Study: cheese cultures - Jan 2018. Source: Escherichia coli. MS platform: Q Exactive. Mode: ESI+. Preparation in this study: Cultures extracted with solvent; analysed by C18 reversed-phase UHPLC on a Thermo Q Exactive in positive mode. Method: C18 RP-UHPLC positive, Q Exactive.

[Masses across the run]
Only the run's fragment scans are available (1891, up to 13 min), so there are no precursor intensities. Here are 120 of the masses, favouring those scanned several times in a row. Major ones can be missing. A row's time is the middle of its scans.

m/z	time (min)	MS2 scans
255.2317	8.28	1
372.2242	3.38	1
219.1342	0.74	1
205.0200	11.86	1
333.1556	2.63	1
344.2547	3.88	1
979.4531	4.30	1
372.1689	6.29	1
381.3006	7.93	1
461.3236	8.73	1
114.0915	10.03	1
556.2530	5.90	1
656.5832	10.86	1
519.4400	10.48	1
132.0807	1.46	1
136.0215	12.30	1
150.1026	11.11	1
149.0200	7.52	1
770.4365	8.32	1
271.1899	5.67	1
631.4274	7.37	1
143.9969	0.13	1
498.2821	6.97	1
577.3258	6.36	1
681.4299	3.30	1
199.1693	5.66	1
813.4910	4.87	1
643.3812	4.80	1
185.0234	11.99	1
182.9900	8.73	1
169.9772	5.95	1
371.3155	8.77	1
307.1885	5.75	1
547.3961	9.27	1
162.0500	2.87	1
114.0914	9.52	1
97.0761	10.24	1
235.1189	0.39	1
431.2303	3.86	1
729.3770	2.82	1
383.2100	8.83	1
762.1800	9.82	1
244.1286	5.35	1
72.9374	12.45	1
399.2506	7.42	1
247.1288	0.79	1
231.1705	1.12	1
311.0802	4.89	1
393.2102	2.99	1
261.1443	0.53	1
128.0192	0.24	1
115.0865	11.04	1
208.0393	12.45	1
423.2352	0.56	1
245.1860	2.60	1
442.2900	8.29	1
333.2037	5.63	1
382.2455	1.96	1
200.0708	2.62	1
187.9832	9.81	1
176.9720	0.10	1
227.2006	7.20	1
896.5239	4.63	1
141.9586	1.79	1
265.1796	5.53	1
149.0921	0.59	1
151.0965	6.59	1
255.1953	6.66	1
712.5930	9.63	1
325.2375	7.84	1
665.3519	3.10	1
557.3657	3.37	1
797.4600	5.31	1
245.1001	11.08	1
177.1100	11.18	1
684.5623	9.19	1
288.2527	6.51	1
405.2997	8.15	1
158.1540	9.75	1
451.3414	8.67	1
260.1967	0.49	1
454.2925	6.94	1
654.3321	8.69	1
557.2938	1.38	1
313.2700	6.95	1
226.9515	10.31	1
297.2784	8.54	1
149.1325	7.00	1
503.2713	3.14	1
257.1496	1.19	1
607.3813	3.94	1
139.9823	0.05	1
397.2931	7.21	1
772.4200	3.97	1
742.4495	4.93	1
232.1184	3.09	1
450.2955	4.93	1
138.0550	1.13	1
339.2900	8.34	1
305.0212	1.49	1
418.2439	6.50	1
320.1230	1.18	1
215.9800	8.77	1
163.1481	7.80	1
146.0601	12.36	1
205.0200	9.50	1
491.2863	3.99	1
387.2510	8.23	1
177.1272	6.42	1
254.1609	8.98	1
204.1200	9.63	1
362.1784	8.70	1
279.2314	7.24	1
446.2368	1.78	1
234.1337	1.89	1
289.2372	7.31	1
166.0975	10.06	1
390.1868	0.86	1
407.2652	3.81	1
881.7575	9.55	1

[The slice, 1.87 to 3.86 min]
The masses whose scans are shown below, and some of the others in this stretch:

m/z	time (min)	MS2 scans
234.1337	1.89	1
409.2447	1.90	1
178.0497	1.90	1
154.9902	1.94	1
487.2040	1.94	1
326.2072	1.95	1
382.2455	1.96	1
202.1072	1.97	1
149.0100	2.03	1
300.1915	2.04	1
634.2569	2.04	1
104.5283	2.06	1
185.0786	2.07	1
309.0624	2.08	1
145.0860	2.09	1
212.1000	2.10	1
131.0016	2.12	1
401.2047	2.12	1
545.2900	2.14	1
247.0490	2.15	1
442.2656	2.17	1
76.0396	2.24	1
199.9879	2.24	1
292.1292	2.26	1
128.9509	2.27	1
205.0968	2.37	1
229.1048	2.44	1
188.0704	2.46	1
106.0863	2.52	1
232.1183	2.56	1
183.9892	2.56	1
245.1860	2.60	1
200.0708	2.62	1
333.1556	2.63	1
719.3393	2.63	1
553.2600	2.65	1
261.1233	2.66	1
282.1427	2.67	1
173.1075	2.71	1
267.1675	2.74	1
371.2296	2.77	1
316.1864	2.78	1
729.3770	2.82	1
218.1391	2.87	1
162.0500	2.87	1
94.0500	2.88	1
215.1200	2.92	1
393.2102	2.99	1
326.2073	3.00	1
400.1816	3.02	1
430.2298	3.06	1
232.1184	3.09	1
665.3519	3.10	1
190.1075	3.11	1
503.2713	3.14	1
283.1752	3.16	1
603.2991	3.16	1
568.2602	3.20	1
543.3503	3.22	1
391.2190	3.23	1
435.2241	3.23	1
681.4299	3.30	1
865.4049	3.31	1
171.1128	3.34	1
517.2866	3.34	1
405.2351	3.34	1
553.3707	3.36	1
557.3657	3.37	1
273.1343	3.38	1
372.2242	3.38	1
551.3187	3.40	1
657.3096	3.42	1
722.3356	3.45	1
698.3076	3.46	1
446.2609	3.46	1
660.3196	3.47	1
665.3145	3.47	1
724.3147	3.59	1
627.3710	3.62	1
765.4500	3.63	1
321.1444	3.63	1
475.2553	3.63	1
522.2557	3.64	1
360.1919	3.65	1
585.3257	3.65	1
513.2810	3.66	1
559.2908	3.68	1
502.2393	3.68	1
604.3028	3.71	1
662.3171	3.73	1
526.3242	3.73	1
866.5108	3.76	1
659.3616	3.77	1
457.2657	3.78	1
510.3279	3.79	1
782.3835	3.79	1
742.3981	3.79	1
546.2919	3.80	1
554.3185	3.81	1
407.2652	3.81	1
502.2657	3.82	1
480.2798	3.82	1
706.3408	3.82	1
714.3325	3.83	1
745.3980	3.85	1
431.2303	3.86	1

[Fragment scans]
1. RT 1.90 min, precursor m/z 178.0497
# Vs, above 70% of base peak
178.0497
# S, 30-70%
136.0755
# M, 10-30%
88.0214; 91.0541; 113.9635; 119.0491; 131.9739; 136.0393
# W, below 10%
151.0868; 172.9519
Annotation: The ion is C9H8NO3+.

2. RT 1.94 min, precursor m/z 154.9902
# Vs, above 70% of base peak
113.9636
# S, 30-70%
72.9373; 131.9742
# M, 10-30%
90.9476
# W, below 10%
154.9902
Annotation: Reads as inorganic or metal-containing ion. (p = 0.80)

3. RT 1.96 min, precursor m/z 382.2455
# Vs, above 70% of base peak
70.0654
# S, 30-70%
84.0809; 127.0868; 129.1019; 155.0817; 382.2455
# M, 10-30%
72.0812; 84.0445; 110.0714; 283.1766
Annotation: Tentative formulas, best first: C18H32N5O4+, score 0.11. Fragments with one fitting formula: 155.0817 C7H11N2O2+, 127.0868 C6H11N2O+, 110.0714 C5H8N3+, 84.0809 C5H10N+, 84.0445 C4H6NO+, 72.0812 C4H10N+, 70.0654 C4H8N+. Commonly read as 110.0714 (histidine immonium), 84.0809 (lysine or pipecolate immonium), 70.0654 (proline immonium), though other structures fit.

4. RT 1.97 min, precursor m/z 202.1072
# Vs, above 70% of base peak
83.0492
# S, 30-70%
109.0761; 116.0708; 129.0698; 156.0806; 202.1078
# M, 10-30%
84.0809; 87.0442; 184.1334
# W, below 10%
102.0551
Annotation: The ion is C9H16NO4+. (p = 0.93).
Peaks:
- m/z 202.1078 C9H16NO4+ (precursor)
- m/z 116.0708 C5H10NO2+ (C4H6O2 lost)
- m/z 102.0551 C4H8NO2+ (C5H8O2 lost)
- m/z 87.0442 C4H7O2+ (C5H9NO2 lost)
- m/z 84.0809 C5H10N+ (C4H6O4 lost)
- m/z 83.0492 C5H7O+ (C4H9NO3 lost)

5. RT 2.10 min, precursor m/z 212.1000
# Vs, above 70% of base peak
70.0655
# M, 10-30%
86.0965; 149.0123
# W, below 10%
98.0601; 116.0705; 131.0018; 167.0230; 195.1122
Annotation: Fragments with one fitting formula: 116.0705 C5H10NO2+, 86.0965 C5H12N+, 70.0655 C4H8N+. Commonly read as 70.0655 (proline immonium), though other structures fit.

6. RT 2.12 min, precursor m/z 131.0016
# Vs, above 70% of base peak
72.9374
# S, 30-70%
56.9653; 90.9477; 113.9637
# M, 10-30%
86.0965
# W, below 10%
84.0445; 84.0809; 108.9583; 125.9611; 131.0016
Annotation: Reads as inorganic or metal-containing ion. (p = 0.80)

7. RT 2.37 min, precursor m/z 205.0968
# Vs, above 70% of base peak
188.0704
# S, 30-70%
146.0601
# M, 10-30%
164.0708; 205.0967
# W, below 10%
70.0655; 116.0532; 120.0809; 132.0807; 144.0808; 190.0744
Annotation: [M+H]+ of C11H12N2O2; a weak lead is 2-(1H-indol-3-ylmethylamino)acetic acid, O=C(O)CNCc1c[nH]c2ccccc12 or something close to it. (p = 0.58).
Structure candidates for C11H12N2O2 [M+H]+, most likely first:
- 2-(1H-indol-3-ylmethylamino)acetic acid, O=C(O)CNCc1c[nH]c2ccccc12 (27%)
- Tryptophan, NC(Cc1c[nH]c2ccccc12)C(=O)O (8%)
- none of these (65%)
Peaks:
- m/z 205.0967 C11H13N2O2+ (precursor)
- m/z 188.0704 C11H10NO2+ (NH3 lost)
- m/z 164.0708 C9H10NO2+ (C2H3N lost)
- m/z 146.0601 C9H8NO+ (C2H5NO lost)
- m/z 144.0808 C10H10N+ (CH3NO2 lost)
- m/z 132.0807 C9H10N+ (C2H3NO2 lost)
- m/z 120.0809 C8H10N+ (C3H3NO2 lost)
- m/z 70.0655 C4H8N+ (C7H5NO2 lost)

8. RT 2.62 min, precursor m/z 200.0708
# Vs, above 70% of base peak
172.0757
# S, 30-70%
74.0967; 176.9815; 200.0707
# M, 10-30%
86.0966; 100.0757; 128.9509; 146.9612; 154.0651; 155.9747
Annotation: Tentative composition C12H10NO2+.

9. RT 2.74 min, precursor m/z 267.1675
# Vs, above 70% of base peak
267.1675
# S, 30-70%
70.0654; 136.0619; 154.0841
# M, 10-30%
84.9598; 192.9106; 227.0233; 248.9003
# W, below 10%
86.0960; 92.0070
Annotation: Fragments with one fitting formula: 136.0619 C5H6N5+, 86.0960 C5H12N+, 70.0654 C4H8N+. Commonly read as 136.0619 (protonated adenine), 70.0654 (proline immonium), though other structures fit.

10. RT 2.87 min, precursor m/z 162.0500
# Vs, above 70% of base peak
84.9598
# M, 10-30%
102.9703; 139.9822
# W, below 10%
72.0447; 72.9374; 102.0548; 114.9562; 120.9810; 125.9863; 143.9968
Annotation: Not annotated.

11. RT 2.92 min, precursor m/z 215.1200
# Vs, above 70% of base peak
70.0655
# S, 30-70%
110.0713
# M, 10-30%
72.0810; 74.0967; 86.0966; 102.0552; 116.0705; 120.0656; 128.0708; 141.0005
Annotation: Tentative composition C10H17N2O3+. What was isolated is the M+2 isotope of that ion. (p = 0.52)

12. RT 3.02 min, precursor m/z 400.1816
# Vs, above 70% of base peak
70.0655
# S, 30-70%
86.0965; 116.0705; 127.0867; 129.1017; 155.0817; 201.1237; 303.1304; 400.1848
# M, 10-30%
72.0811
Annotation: Fragments with one fitting formula: 155.0817 C7H11N2O2+, 127.0867 C6H11N2O+, 116.0705 C5H10NO2+, 86.0965 C5H12N+, 72.0811 C4H10N+, 70.0655 C4H8N+. Commonly read as 86.0965 (leucine or isoleucine immonium), 70.0655 (proline immonium), though other structures fit.

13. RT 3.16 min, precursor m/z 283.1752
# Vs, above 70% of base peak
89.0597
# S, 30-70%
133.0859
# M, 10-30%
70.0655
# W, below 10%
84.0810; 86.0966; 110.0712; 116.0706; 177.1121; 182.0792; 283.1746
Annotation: Fragments with one fitting formula: 133.0859 C6H13O3+, 110.0712 C5H8N3+, 89.0597 C4H9O2+, 86.0966 C5H12N+, 84.0810 C5H10N+, 70.0655 C4H8N+. Commonly read as 133.0859 (polyethylene glycol unit), 89.0597 (polyethylene glycol unit), 70.0655 (proline immonium), though other structures fit.

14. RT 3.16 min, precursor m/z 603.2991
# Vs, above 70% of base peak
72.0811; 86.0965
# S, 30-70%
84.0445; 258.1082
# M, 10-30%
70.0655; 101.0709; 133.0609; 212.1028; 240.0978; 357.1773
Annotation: C25H43N6O11+; most likely C25H42N6O11 as [M+H]+. No structure assigned. (p = 0.97). Class: Carboxylic acids and derivatives.
Structure candidates for C25H42N6O11 [M+H]+, most likely first:
- CC(C)CC(NC(=O)C(NC(=O)C(CCC(=O)O)NC(=O)C(N)CCC(N)=O)C(C)C)C(=O)NC(CC(=O)O)C(=O)O (in silico) (12%)
- CC(C)CC(NC(=O)C(NC(=O)C(CCC(N)=O)NC(=O)C(N)CCC(=O)O)C(C)C)C(=O)NC(CC(=O)O)C(=O)O (in silico) (3%)
- none of these (85%)
Peaks:
- m/z 357.1773 C15H25N4O6+
- m/z 258.1082 C10H16N3O5+
- m/z 240.0978 C10H14N3O4+
- m/z 212.1028 C9H14N3O3+
- m/z 133.0609 C4H9N2O3+
- m/z 101.0709 C4H9N2O+
- m/z 86.0965 C5H12N+
- m/z 84.0445 C4H6NO+
- m/z 72.0811 C4H10N+
- m/z 70.0655 C4H8N+

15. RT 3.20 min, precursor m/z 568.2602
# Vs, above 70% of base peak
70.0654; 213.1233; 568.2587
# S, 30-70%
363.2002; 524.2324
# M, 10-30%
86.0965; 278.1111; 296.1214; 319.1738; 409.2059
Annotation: Tentative composition C25H38N5O10+. This spectrum alone may not be enough to confirm it. (p = 0.60).
Peaks:
- m/z 568.2587 C25H38N5O10+ (precursor)
- m/z 409.2059 C18H33O10+ (C7H5N5 lost)
- m/z 213.1233 C10H17N2O3+
- m/z 86.0965 C5H12N+
- m/z 70.0654 C4H8N+

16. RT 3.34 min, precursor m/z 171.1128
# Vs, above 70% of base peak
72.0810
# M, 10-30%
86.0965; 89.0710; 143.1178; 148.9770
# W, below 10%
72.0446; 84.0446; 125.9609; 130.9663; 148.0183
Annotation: C8H15N2O2+; most likely C8H14N2O2 as [M+H]+. No structure assigned. (p = 0.70).
Structure candidates for C8H14N2O2 [M+H]+, most likely first:
- 2-methyl-5-propan-2-yl-2,5-dihydropyrazine-3,6-diol, CC1N=C(O)C(C(C)C)N=C1O (8%)
- 3-(2-methylpropyl)piperazine-2,5-dione, CC(C)CC1NC(=O)CNC1=O (4%)
- none of these (88%)
Peaks:
- m/z 143.1178 C7H15N2O+ (CO lost)
- m/z 89.0710 C3H9N2O+ (C5H6O lost)
- m/z 86.0965 C5H12N+ (C3H3NO2 lost)
- m/z 84.0446 C4H6NO+ (C4H9NO lost)
- m/z 72.0810 C4H10N+ (C4H5NO2 lost)
- m/z 72.0446 C3H6NO+ (C5H9NO lost)

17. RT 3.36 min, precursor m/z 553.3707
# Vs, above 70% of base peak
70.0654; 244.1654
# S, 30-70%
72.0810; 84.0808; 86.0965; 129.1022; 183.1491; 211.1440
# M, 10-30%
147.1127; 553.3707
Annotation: Tentative composition C27H49N6O6+. (p = 0.57).
Structure candidates for C27H48N6O6 [M+H]+, most likely first:
- CCC(C)C(NC(=O)C1CCCN1)C(=O)NC(C(=O)N1CCCC1C(=O)NC(CCCCN)C(=O)O)C(C)C (in silico) (6%)
- CC(C)CC(N)C(=O)N1CCCC1C(=O)N1CCCC1C(=O)NC(CCCCN)C(=O)NC(C(=O)O)C(C)C (in silico) (3%)
- CC(C)CC(NC(=O)C(NC(=O)C1CCCN1)C(C)C)C(=O)N1CCCC1C(=O)NC(CCCCN)C(=O)O (in silico) (3%)
- none of these (88%)
Peaks:
- m/z 553.3707 C27H49N6O6+ (precursor)
- m/z 244.1654 C11H22N3O3+
- m/z 211.1440 C11H19N2O2+
- m/z 183.1491 C10H19N2O+
- m/z 147.1127 C6H15N2O2+
- m/z 129.1022 C6H13N2O+
- m/z 86.0965 C5H12N+
- m/z 84.0808 C5H10N+
- m/z 72.0810 C4H10N+
- m/z 70.0654 C4H8N+

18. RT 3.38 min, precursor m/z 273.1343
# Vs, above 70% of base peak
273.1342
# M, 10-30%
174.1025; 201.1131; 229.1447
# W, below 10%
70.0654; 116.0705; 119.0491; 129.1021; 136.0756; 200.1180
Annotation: C14H17N4O2+; most likely C14H16N4O2 as [M+H]+. No structure assigned. (p = 0.83).
Peaks:
- m/z 273.1342 C14H17N4O2+ (precursor)
- m/z 229.1447 C13H17N4+ (CO2 lost)
- m/z 201.1131 C11H13N4+ (C3H4O2 lost)
- m/z 200.1180 C12H14N3+ (C2H3NO2 lost)
- m/z 174.1025 C10H12N3+ (C4H5NO2 lost)
- m/z 136.0756 C8H10NO+ (C6H7N3O lost)
- m/z 129.1021 C6H13N2O+ (C8H4N2O lost)
- m/z 119.0491 C8H7O+ (C6H10N4O lost)
- m/z 116.0705 C5H10NO2+ (C9H7N3 lost)
- m/z 70.0654 C4H8N+

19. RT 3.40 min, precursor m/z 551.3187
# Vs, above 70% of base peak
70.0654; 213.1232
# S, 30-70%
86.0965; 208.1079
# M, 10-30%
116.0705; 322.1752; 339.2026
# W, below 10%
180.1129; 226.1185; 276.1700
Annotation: C26H43N6O7+; most likely C26H42N6O7 as [M+H]+. No structure assigned. (p = 0.99). Class: Polypeptides.
Structure candidates for C26H42N6O7 [M+H]+, most likely first:
- CC(C)CC(NC(=O)C1CCCN1C(=O)C(N)CCC(N)=O)C(=O)N1CCCC1C(=O)N1CCCC1C(=O)O (in silico) (8%)
- CCC(C)C(NC(=O)C(CCC(N)=O)NC(=O)C1CCCN1)C(=O)N1CCCC1C(=O)N1CCCC1C(=O)O (in silico) (3%)
- CCC(C)C(NC(=O)C1CCCN1C(=O)C(N)CCC(N)=O)C(=O)N1CCCC1C(=O)N1CCCC1C(=O)O (in silico) (3%)
- none of these (86%)
Peaks:
- m/z 339.2026 C16H27N4O4+
- m/z 322.1752 C16H24N3O4+
- m/z 276.1700 C15H22N3O2+
- m/z 226.1185 C10H16N3O3+
- m/z 213.1232 C10H17N2O3+
- m/z 208.1079 C10H14N3O2+
- m/z 180.1129 C9H14N3O+
- m/z 116.0705 C5H10NO2+
- m/z 86.0965 C5H12N+
- m/z 70.0654 C4H8N+

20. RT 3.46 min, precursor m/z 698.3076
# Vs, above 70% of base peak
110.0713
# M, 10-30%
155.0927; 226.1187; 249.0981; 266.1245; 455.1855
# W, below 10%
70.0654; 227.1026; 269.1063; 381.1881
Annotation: C32H44N9O7S+; most likely C32H43N9O7S as [M+H]+. No structure assigned. (p = 0.98). Class: Carboxylic acids and derivatives.
Structure candidates for C32H43N9O7S [M+H]+, most likely first:
- CSCCC(NC(=O)C(N)Cc1c[nH]c2ccccc12)C(=O)NC(Cc1cnc[nH]1)C(=O)NC(CCC(N)=O)C(=O)N1CCCC1C(=O)O (in silico) (22%)
- none of these (78%)
Peaks:
- m/z 249.0981 C11H13N4O3+
- m/z 155.0927 C6H11N4O+
- m/z 110.0713 C5H8N3+
- m/z 70.0654 C4H8N+

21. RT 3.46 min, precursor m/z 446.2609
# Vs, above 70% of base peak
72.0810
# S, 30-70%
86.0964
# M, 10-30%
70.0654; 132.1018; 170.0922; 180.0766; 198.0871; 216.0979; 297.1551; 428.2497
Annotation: C19H36N5O7+; most likely C19H35N5O7 as [M+H]+. No structure assigned. (p = 0.99).
Peaks:
- m/z 428.2497 C19H34N5O6+ (H2O lost)
- m/z 297.1551 C13H21N4O4+ (C6H15NO3 lost)
- m/z 216.0979 C8H14N3O4+
- m/z 198.0871 C8H12N3O3+
- m/z 180.0766 C8H10N3O2+
- m/z 170.0922 C7H12N3O2+
- m/z 132.1018 C6H14NO2+
- m/z 86.0964 C5H12N+
- m/z 72.0810 C4H10N+
- m/z 70.0654 C4H8N+

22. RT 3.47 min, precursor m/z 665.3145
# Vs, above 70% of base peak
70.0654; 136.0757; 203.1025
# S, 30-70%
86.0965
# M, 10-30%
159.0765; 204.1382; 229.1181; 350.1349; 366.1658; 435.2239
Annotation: C30H45N6O11+; most likely C30H44N6O11 as [M+H]+. No structure assigned. (p = 0.95). Class: Polypeptides.
Structure candidates for C30H44N6O11 [M+H]+, most likely first:
- CC(C)CC(N)C(=O)NC(CC(=O)O)C(=O)NC(C)C(=O)NC(Cc1ccc(O)cc1)C(=O)N1CCCC1C(=O)NC(CO)C(=O)O (in silico) (14%)
- none of these (86%)
Peaks:
- m/z 366.1658 C17H24N3O6+
- m/z 350.1349 C16H20N3O6+
- m/z 229.1181 C10H17N2O4+
- m/z 204.1382 C13H18NO+
- m/z 203.1025 C8H15N2O4+
- m/z 159.0765 C6H11N2O3+
- m/z 136.0757 C8H10NO+
- m/z 86.0965 C5H12N+
- m/z 70.0654 C4H8N+

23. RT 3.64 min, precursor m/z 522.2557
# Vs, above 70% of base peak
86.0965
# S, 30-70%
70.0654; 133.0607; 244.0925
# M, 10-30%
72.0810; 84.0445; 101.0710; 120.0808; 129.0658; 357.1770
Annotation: C24H36N5O8+; most likely C24H35N5O8 as [M+H]+. No structure assigned. (p = 0.99).
Structure candidates for C24H35N5O8 [M+H]+, most likely first:
- CCC(C)C(N)C(=O)NC(CC(=O)O)C(=O)NC(CCC(N)=O)C(=O)NC(Cc1ccccc1)C(=O)O (in silico) (20%)
- none of these (80%)
Peaks:
- m/z 357.1770 C15H25N4O6+ (C9H11NO2 lost)
- m/z 244.0925 C9H14N3O5+
- m/z 133.0607 C4H9N2O3+
- m/z 129.0658 C5H9N2O2+
- m/z 120.0808 C8H10N+
- m/z 101.0710 C4H9N2O+
- m/z 86.0965 C5H12N+
- m/z 84.0445 C4H6NO+
- m/z 72.0810 C4H10N+
- m/z 70.0654 C4H8N+

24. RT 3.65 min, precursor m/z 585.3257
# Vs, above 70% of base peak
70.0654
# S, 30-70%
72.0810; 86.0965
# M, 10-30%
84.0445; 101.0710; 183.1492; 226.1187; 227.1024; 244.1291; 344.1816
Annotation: C26H45N6O9+; most likely C26H44N6O9 as [M+H]+. No structure assigned. (p = 0.92). Class: Carboxylic acids and derivatives.
Structure candidates for C26H44N6O9 [M+H]+, most likely first:
- CC(C)CC(N)C(=O)NC(CCC(N)=O)C(=O)N1CCCC1C(=O)NC(CCC(=O)O)C(=O)NC(C(=O)O)C(C)C (in silico) (10%)
- none of these (90%)
Peaks:
- m/z 344.1816 C15H26N3O6+
- m/z 244.1291 C10H18N3O4+
- m/z 227.1024 C10H15N2O4+
- m/z 226.1187 C10H16N3O3+
- m/z 183.1492 C10H19N2O+
- m/z 101.0710 C4H9N2O+
- m/z 86.0965 C5H12N+
- m/z 84.0445 C4H6NO+
- m/z 72.0810 C4H10N+
- m/z 70.0654 C4H8N+

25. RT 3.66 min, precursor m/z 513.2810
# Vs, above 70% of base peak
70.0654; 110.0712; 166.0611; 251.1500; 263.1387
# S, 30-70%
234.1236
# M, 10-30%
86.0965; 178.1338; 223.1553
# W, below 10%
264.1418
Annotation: C26H37N6O5+; most likely C26H36N6O5 as [M+H]+. No structure assigned. (p = 0.97). Class: Polypeptides.
Structure candidates for C26H36N6O5 [M+H]+, most likely first:
- Angiotensin I/II (5-8), CCC(C)C(N)C(=O)NC(Cc1cnc[nH]1)C(=O)N1CCCC1C(=O)NC(Cc1ccccc1)C(=O)O (34%)
- CC(C)CC(N)C(=O)NC(Cc1cnc[nH]1)C(=O)N1CCCC1C(=O)NC(Cc1ccccc1)C(=O)O (in silico) (11%)
- none of these (55%)
Peaks:
- m/z 263.1387 C14H19N2O3+
- m/z 251.1500 C12H19N4O2+
- m/z 234.1236 C12H16N3O2+
- m/z 223.1553 C11H19N4O+
- m/z 178.1338 C10H16N3+
- m/z 166.0611 C7H8N3O2+
- m/z 110.0712 C5H8N3+
- m/z 86.0965 C5H12N+
- m/z 70.0654 C4H8N+

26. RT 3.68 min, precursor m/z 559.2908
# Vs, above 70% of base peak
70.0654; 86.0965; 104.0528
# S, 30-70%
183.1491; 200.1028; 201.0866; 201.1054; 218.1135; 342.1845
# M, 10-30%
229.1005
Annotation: C24H43N6O7S+; most likely C24H42N6O7S as [M+H]+. No structure assigned. (p = 0.98). Class: Polypeptides.
Structure candidates for C24H42N6O7S [M+H]+, most likely first:
- CCC(C)C(NC(=O)C1CCCN1C(=O)C(N)CCSC)C(=O)NC(CCC(N)=O)C(=O)NC(C)C(=O)O (29%)
- CSCCC(N)C(=O)N1CCCC1C(=O)NC(CC(C)C)C(=O)NC(CCC(N)=O)C(=O)NC(C)C(=O)O (in silico) (5%)
- none of these (66%)
Peaks:
- m/z 342.1845 C16H28N3O3S+
- m/z 218.1135 C8H16N3O4+
- m/z 201.1054 C9H17N2OS+
- m/z 201.0866 C8H13N2O4+
- m/z 200.1028 C8H14N3O3+
- m/z 183.1491 C10H19N2O+
- m/z 104.0528 C4H10NS+
- m/z 86.0965 C5H12N+
- m/z 70.0654 C4H8N+

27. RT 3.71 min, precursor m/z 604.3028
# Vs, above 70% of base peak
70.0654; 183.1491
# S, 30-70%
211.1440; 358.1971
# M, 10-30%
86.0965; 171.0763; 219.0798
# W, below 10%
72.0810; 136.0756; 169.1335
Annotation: Fragments with one fitting formula: 171.0763 C7H11N2O3+, 169.1335 C9H17N2O+, 136.0756 C8H10NO+, 86.0965 C5H12N+, 72.0810 C4H10N+, 70.0654 C4H8N+. Commonly read as 70.0654 (proline immonium), though other structures fit.

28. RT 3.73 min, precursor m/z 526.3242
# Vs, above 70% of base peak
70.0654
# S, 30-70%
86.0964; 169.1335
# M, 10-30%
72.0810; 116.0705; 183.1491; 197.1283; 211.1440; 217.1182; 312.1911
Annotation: C25H44N5O7+; most likely C25H43N5O7 as [M+H]+. No structure assigned. (p = 0.97). Class: Polypeptides.
Peaks:
- m/z 312.1911 C15H26N3O4+
- m/z 217.1182 C9H17N2O4+
- m/z 211.1440 C11H19N2O2+
- m/z 197.1283 C10H17N2O2+
- m/z 183.1491 C10H19N2O+
- m/z 169.1335 C9H17N2O+
- m/z 116.0705 C5H10NO2+
- m/z 86.0964 C5H12N+
- m/z 72.0810 C4H10N+
- m/z 70.0654 C4H8N+

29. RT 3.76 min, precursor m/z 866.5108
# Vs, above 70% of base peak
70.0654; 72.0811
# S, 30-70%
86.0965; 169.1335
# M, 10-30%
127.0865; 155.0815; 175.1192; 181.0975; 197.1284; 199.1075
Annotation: The ion is C39H68N11O11+. (p = 0.94). Class: Polypeptides.
Peaks:
- m/z 199.1075 C9H15N2O3+
- m/z 197.1284 C10H17N2O2+
- m/z 181.0975 C9H13N2O2+
- m/z 175.1192 C6H15N4O2+
- m/z 169.1335 C9H17N2O+
- m/z 155.0815 C7H11N2O2+
- m/z 127.0865 C6H11N2O+
- m/z 86.0965 C5H12N+
- m/z 72.0811 C4H10N+
- m/z 70.0654 C4H8N+

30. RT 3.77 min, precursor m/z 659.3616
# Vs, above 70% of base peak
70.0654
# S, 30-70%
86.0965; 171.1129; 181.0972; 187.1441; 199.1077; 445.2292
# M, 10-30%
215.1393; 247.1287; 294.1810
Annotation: Tentative formulas, best first: C29H51N6O11+, score 0.09. Fragments with one fitting formula: 171.1129 C8H15N2O2+, 86.0965 C5H12N+, 70.0654 C4H8N+. Commonly read as 86.0965 (leucine or isoleucine immonium), 70.0654 (proline immonium), though other structures fit.

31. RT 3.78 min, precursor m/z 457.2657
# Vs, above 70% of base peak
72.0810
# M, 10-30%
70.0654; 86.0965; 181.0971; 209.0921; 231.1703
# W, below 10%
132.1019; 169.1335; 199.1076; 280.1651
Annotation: C21H37N4O7+; most likely C21H36N4O7 as [M+H]+. No structure assigned. (p = 1.00). Class: Polypeptides.
Structure candidates for C21H36N4O7 [M+H]+, most likely first:
- CC(C)CC(NC(=O)C(NC(=O)C1CCCN1C(=O)C(N)CCC(=O)O)C(C)C)C(=O)O (in silico) (13%)
- CCC(C)C(NC(=O)C(NC(=O)C1CCCN1C(=O)C(N)CCC(=O)O)C(C)C)C(=O)O (in silico) (6%)
- none of these (81%)
Peaks:
- m/z 280.1651 C14H22N3O3+ (C7H15NO4 lost)
- m/z 231.1703 C11H23N2O3+
- m/z 209.0921 C10H13N2O3+
- m/z 199.1076 C9H15N2O3+
- m/z 181.0971 C9H13N2O2+
- m/z 169.1335 C9H17N2O+
- m/z 132.1019 C6H14NO2+
- m/z 86.0965 C5H12N+
- m/z 72.0810 C4H10N+
- m/z 70.0654 C4H8N+

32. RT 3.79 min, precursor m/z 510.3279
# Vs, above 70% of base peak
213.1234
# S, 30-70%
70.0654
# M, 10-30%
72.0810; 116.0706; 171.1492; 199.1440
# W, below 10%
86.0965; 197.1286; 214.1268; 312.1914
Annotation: Likely CC(C)C(N)C(=O)NC(C(=O)NC(C(=O)N1CCCC1C(=O)N1CCCC1C(=O)O)C(C)C)C(C)C or a close isomer (C25H43N5O6, [M+H]+). (p = 0.78). Class: Polypeptides.
Peaks:
- m/z 312.1914 C15H26N3O4+ (C10H18N2O2 lost)
- m/z 213.1234 C10H17N2O3+
- m/z 199.1440 C10H19N2O2+
- m/z 197.1286 C10H17N2O2+
- m/z 171.1492 C9H19N2O+
- m/z 116.0706 C5H10NO2+
- m/z 86.0965 C5H12N+
- m/z 72.0810 C4H10N+
- m/z 70.0654 C4H8N+

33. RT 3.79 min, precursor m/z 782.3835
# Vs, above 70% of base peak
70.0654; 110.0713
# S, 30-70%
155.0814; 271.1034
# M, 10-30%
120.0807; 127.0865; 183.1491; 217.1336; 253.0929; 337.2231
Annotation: C37H52N9O10+; most likely C37H51N9O10 as [M+H]+. No structure assigned. (p = 0.96). Class: Polypeptides.
Peaks:
- m/z 253.0929 C10H13N4O4+
- m/z 217.1336 C13H17N2O+
- m/z 183.1491 C10H19N2O+
- m/z 155.0814 C7H11N2O2+
- m/z 127.0865 C6H11N2O+
- m/z 120.0807 C8H10N+
- m/z 110.0713 C5H8N3+
- m/z 70.0654 C4H8N+

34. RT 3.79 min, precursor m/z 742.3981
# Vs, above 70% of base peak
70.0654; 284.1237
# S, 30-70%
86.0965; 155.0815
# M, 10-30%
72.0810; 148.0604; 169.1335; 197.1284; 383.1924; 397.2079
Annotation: C33H56N7O12+; most likely C33H55N7O12 as [M+H]+. No structure assigned. (p = 0.97).
Structure candidates for C33H55N7O12 [M+H]+, most likely first:
- CCC(C)C(NC(=O)C(CCC(=O)O)NC(=O)CNC(=O)C1CCCN1C(=O)C(N)C(C)C)C(=O)NC(C(=O)NC(CCC(=O)O)C(=O)O)C(C)C (43%)
- CC(C)CC(NC(=O)C(CCC(=O)O)NC(=O)CNC(=O)C1CCCN1C(=O)C(N)C(C)C)C(=O)NC(C(=O)NC(CCC(=O)O)C(=O)O)C(C)C (in silico) (3%)
- none of these (54%)
Peaks:
- m/z 284.1237 C12H18N3O5+
- m/z 197.1284 C10H17N2O2+
- m/z 169.1335 C9H17N2O+
- m/z 155.0815 C7H11N2O2+
- m/z 148.0604 C5H10NO4+
- m/z 86.0965 C5H12N+
- m/z 72.0810 C4H10N+
- m/z 70.0654 C4H8N+

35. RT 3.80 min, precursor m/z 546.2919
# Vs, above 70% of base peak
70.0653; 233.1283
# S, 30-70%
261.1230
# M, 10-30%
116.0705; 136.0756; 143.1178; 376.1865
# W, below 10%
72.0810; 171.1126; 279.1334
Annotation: [M+H]+ of C27H39N5O7; a weak lead is CC(N)C(=O)NC(C(=O)N1CCCC1C(=O)NC(Cc1ccc(O)cc1)C(=O)N1CCCC1C(=O)O)C(C)C or something close to it. (p = 0.57). Class: Polypeptides.
Peaks:
- m/z 376.1865 C19H26N3O5+ (C8H14N2O2 lost)
- m/z 279.1334 C14H19N2O4+
- m/z 261.1230 C14H17N2O3+
- m/z 233.1283 C13H17N2O2+
- m/z 171.1126 C8H15N2O2+
- m/z 143.1178 C7H15N2O+
- m/z 136.0756 C8H10NO+
- m/z 116.0705 C5H10NO2+
- m/z 72.0810 C4H10N+
- m/z 70.0653 C4H8N+

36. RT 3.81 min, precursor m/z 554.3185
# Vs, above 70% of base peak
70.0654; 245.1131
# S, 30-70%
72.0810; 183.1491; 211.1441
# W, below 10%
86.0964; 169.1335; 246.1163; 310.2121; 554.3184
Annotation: C26H44N5O8+; most likely C26H43N5O8 as [M+H]+. No structure assigned. (p = 1.00). Class: Polypeptides.
Peaks:
- m/z 554.3184 C26H44N5O8+ (precursor)
- m/z 310.2121 C16H28N3O3+
- m/z 245.1131 C10H17N2O5+
- m/z 211.1441 C11H19N2O2+
- m/z 183.1491 C10H19N2O+
- m/z 169.1335 C9H17N2O+
- m/z 86.0964 C5H12N+
- m/z 72.0810 C4H10N+
- m/z 70.0654 C4H8N+

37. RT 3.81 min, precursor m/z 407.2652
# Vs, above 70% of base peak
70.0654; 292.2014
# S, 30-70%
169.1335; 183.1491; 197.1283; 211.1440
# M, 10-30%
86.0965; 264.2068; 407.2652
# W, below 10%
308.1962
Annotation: The ion is C21H35N4O4+. (p = 1.00).
Peaks:
- m/z 407.2652 C21H35N4O4+ (precursor)
- m/z 308.1962 C16H26N3O3+ (C5H9NO lost)
- m/z 292.2014 C16H26N3O2+ (C5H9NO2 lost)
- m/z 264.2068 C15H26N3O+ (C6H9NO3 lost)
- m/z 211.1440 C11H19N2O2+ (C10H16N2O2 lost)
- m/z 197.1283 C10H17N2O2+
- m/z 183.1491 C10H19N2O+
- m/z 169.1335 C9H17N2O+
- m/z 86.0965 C5H12N+
- m/z 70.0654 C4H8N+

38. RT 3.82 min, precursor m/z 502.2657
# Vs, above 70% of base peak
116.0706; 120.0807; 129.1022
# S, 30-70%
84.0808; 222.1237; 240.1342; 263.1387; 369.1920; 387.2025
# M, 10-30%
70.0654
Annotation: C25H36N5O6+; most likely C25H35N5O6 as [M+H]+. No structure assigned. (p = 0.95).
Structure candidates for C25H35N5O6 [M+H]+, most likely first:
- NCCCCC(NC(=O)C1CCC(=O)N1)C(=O)NC(Cc1ccccc1)C(=O)N1CCCC1C(=O)O (in silico) (20%)
- none of these (80%)
Peaks:
- m/z 387.2025 C20H27N4O4+ (C5H9NO2 lost)
- m/z 369.1920 C20H25N4O3+ (C5H11NO3 lost)
- m/z 263.1387 C14H19N2O3+
- m/z 240.1342 C11H18N3O3+
- m/z 222.1237 C11H16N3O2+
- m/z 129.1022 C6H13N2O+
- m/z 120.0807 C8H10N+
- m/z 116.0706 C5H10NO2+
- m/z 84.0808 C5H10N+
- m/z 70.0654 C4H8N+

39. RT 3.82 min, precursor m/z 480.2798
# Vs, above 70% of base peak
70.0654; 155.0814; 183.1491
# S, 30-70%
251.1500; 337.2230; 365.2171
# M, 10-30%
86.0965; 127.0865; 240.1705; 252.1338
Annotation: [M+H]+ of C23H37N5O6; a weak lead is CCC(C)C(NC(=O)C1CCCN1C(=O)CNC(=O)C1CCCN1)C(=O)N1CCCC1C(=O)O or something close to it. (p = 0.55). Class: Polypeptides.
Peaks:
- m/z 365.2171 C18H29N4O4+ (C5H9NO2 lost)
- m/z 337.2230 C17H29N4O3+ (C6H9NO3 lost)
- m/z 252.1338 C12H18N3O3+
- m/z 240.1705 C12H22N3O2+
- m/z 183.1491 C10H19N2O+
- m/z 155.0814 C7H11N2O2+
- m/z 127.0865 C6H11N2O+
- m/z 86.0965 C5H12N+
- m/z 70.0654 C4H8N+

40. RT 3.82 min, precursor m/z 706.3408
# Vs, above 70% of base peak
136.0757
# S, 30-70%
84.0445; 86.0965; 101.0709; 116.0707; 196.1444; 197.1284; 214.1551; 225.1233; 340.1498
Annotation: C32H48N7O11+; most likely C32H47N7O11 as [M+H]+. No structure assigned. (p = 0.99). Class: Polypeptides.
Structure candidates for C32H47N7O11 [M+H]+, most likely first:
- CC(C)CC(NC(=O)C(N)CCC(N)=O)C(=O)NC(CC(=O)O)C(=O)NC(C)C(=O)NC(Cc1ccc(O)cc1)C(=O)N1CCCC1C(=O)O (in silico) (14%)
- none of these (86%)
Peaks:
- m/z 340.1498 C15H22N3O6+
- m/z 225.1233 C11H17N2O3+
- m/z 214.1551 C10H20N3O2+
- m/z 197.1284 C10H17N2O2+
- m/z 196.1444 C10H18N3O+
- m/z 136.0757 C8H10NO+
- m/z 116.0707 C5H10NO2+
- m/z 101.0709 C4H9N2O+
- m/z 86.0965 C5H12N+
- m/z 84.0445 C4H6NO+

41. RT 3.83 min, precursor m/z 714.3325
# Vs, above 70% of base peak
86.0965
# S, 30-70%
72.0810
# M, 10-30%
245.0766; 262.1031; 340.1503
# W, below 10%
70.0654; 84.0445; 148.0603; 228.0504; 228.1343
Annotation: Fragments with one fitting formula: 86.0965 C5H12N+, 84.0445 C4H6NO+, 72.0810 C4H10N+, 70.0654 C4H8N+. Commonly read as 86.0965 (leucine or isoleucine immonium), though other structures fit.

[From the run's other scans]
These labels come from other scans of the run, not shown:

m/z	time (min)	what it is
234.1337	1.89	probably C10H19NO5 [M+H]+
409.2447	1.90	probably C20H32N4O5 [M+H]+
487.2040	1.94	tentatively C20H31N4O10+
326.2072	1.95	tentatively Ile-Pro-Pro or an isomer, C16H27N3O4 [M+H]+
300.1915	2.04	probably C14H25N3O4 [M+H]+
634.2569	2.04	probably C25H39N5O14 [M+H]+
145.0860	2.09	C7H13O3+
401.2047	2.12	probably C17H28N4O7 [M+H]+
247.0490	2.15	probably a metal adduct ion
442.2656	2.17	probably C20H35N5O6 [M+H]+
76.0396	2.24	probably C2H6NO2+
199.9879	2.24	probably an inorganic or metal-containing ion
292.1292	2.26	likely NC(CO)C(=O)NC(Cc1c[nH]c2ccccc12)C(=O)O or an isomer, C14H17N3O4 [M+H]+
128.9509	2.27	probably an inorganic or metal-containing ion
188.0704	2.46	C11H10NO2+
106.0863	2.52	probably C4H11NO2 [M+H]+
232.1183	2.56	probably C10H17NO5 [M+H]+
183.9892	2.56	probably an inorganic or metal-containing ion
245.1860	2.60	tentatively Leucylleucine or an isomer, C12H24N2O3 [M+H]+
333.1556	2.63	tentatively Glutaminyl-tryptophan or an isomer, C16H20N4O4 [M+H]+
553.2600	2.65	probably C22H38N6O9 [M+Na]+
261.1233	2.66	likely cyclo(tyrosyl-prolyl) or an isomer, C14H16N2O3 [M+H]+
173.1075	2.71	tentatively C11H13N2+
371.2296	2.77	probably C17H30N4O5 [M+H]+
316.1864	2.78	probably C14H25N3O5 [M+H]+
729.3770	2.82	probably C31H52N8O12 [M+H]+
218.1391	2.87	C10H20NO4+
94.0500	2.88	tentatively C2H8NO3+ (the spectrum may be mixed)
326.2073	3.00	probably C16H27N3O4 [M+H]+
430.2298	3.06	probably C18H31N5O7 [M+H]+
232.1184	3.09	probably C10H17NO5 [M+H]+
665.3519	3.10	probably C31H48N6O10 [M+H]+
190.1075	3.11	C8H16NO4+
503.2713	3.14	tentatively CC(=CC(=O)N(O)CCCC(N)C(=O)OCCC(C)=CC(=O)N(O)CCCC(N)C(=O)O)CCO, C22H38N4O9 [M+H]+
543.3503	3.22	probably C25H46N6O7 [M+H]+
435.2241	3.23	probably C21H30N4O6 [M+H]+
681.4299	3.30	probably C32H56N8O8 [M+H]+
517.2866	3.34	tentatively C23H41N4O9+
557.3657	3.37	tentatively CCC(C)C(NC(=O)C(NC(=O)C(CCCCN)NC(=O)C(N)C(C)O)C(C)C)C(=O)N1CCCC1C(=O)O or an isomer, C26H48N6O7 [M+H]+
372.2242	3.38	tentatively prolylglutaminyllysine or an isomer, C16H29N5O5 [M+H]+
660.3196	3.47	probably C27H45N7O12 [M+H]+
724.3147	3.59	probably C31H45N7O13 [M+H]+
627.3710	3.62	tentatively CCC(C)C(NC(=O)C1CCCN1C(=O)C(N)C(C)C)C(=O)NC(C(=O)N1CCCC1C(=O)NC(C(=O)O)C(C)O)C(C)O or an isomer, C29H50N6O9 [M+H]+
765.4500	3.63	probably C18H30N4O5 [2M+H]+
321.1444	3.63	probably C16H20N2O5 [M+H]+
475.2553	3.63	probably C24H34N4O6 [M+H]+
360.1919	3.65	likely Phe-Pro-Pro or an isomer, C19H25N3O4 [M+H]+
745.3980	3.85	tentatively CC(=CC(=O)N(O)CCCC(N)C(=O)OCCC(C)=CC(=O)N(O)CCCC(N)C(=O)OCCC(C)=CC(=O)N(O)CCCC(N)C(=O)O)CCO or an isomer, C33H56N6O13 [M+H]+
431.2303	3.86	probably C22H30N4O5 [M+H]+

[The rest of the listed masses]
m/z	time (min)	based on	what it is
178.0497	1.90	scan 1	probably C9H8NO3+
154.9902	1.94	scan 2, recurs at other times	probably an inorganic or metal-containing ion (perhaps background, or a peak's tail)
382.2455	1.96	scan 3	unknown
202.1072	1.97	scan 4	C9H16NO4+
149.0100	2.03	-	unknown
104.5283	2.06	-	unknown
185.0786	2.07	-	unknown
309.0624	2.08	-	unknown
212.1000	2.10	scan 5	unknown
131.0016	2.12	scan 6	probably an inorganic or metal-containing ion
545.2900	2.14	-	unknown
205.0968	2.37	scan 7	tentatively 2-(1H-indol-3-ylmethylamino)acetic acid or an isomer, C11H12N2O2 [M+H]+
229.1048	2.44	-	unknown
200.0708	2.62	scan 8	tentatively C12H10NO2+
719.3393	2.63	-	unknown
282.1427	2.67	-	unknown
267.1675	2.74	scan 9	unknown
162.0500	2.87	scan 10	unknown
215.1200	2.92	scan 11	perhaps an isotope peak of C10H17N2O3+
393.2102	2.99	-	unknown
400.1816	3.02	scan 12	unknown
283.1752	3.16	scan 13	unknown
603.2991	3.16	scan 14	probably C25H42N6O11 [M+H]+
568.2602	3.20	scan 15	tentatively C25H38N5O10+
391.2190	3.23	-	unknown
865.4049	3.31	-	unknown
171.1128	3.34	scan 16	probably C8H14N2O2 [M+H]+
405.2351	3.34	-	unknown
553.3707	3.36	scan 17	tentatively C27H49N6O6+
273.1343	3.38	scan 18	probably C14H16N4O2 [M+H]+
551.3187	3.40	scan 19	probably C26H42N6O7 [M+H]+
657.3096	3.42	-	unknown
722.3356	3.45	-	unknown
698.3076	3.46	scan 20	probably C32H43N9O7S [M+H]+
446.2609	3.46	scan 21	probably C19H35N5O7 [M+H]+
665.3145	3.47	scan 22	probably C30H44N6O11 [M+H]+
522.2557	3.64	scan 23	probably C24H35N5O8 [M+H]+
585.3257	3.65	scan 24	probably C26H44N6O9 [M+H]+
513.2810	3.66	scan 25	probably C26H36N6O5 [M+H]+
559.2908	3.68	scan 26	probably C24H42N6O7S [M+H]+
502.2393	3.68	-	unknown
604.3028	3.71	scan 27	unknown
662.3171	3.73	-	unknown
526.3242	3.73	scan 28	probably C25H43N5O7 [M+H]+
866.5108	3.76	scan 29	C39H68N11O11+
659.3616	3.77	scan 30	unknown
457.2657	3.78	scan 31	probably C21H36N4O7 [M+H]+
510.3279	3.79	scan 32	likely CC(C)C(N)C(=O)NC(C(=O)NC(C(=O)N1CCCC1C(=O)N1CCCC1C(=O)O)C(C)C)C(C)C or an isomer, C25H43N5O6 [M+H]+
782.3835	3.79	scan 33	probably C37H51N9O10 [M+H]+
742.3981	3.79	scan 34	probably C33H55N7O12 [M+H]+
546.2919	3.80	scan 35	tentatively CC(N)C(=O)NC(C(=O)N1CCCC1C(=O)NC(Cc1ccc(O)cc1)C(=O)N1CCCC1C(=O)O)C(C)C or an isomer, C27H39N5O7 [M+H]+
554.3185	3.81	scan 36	probably C26H43N5O8 [M+H]+
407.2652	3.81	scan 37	C21H35N4O4+
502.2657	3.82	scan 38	probably C25H35N5O6 [M+H]+
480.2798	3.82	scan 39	tentatively CCC(C)C(NC(=O)C1CCCN1C(=O)CNC(=O)C1CCCN1)C(=O)N1CCCC1C(=O)O or an isomer, C23H37N5O6 [M+H]+
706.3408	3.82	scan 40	probably C32H47N7O11 [M+H]+
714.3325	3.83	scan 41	unknown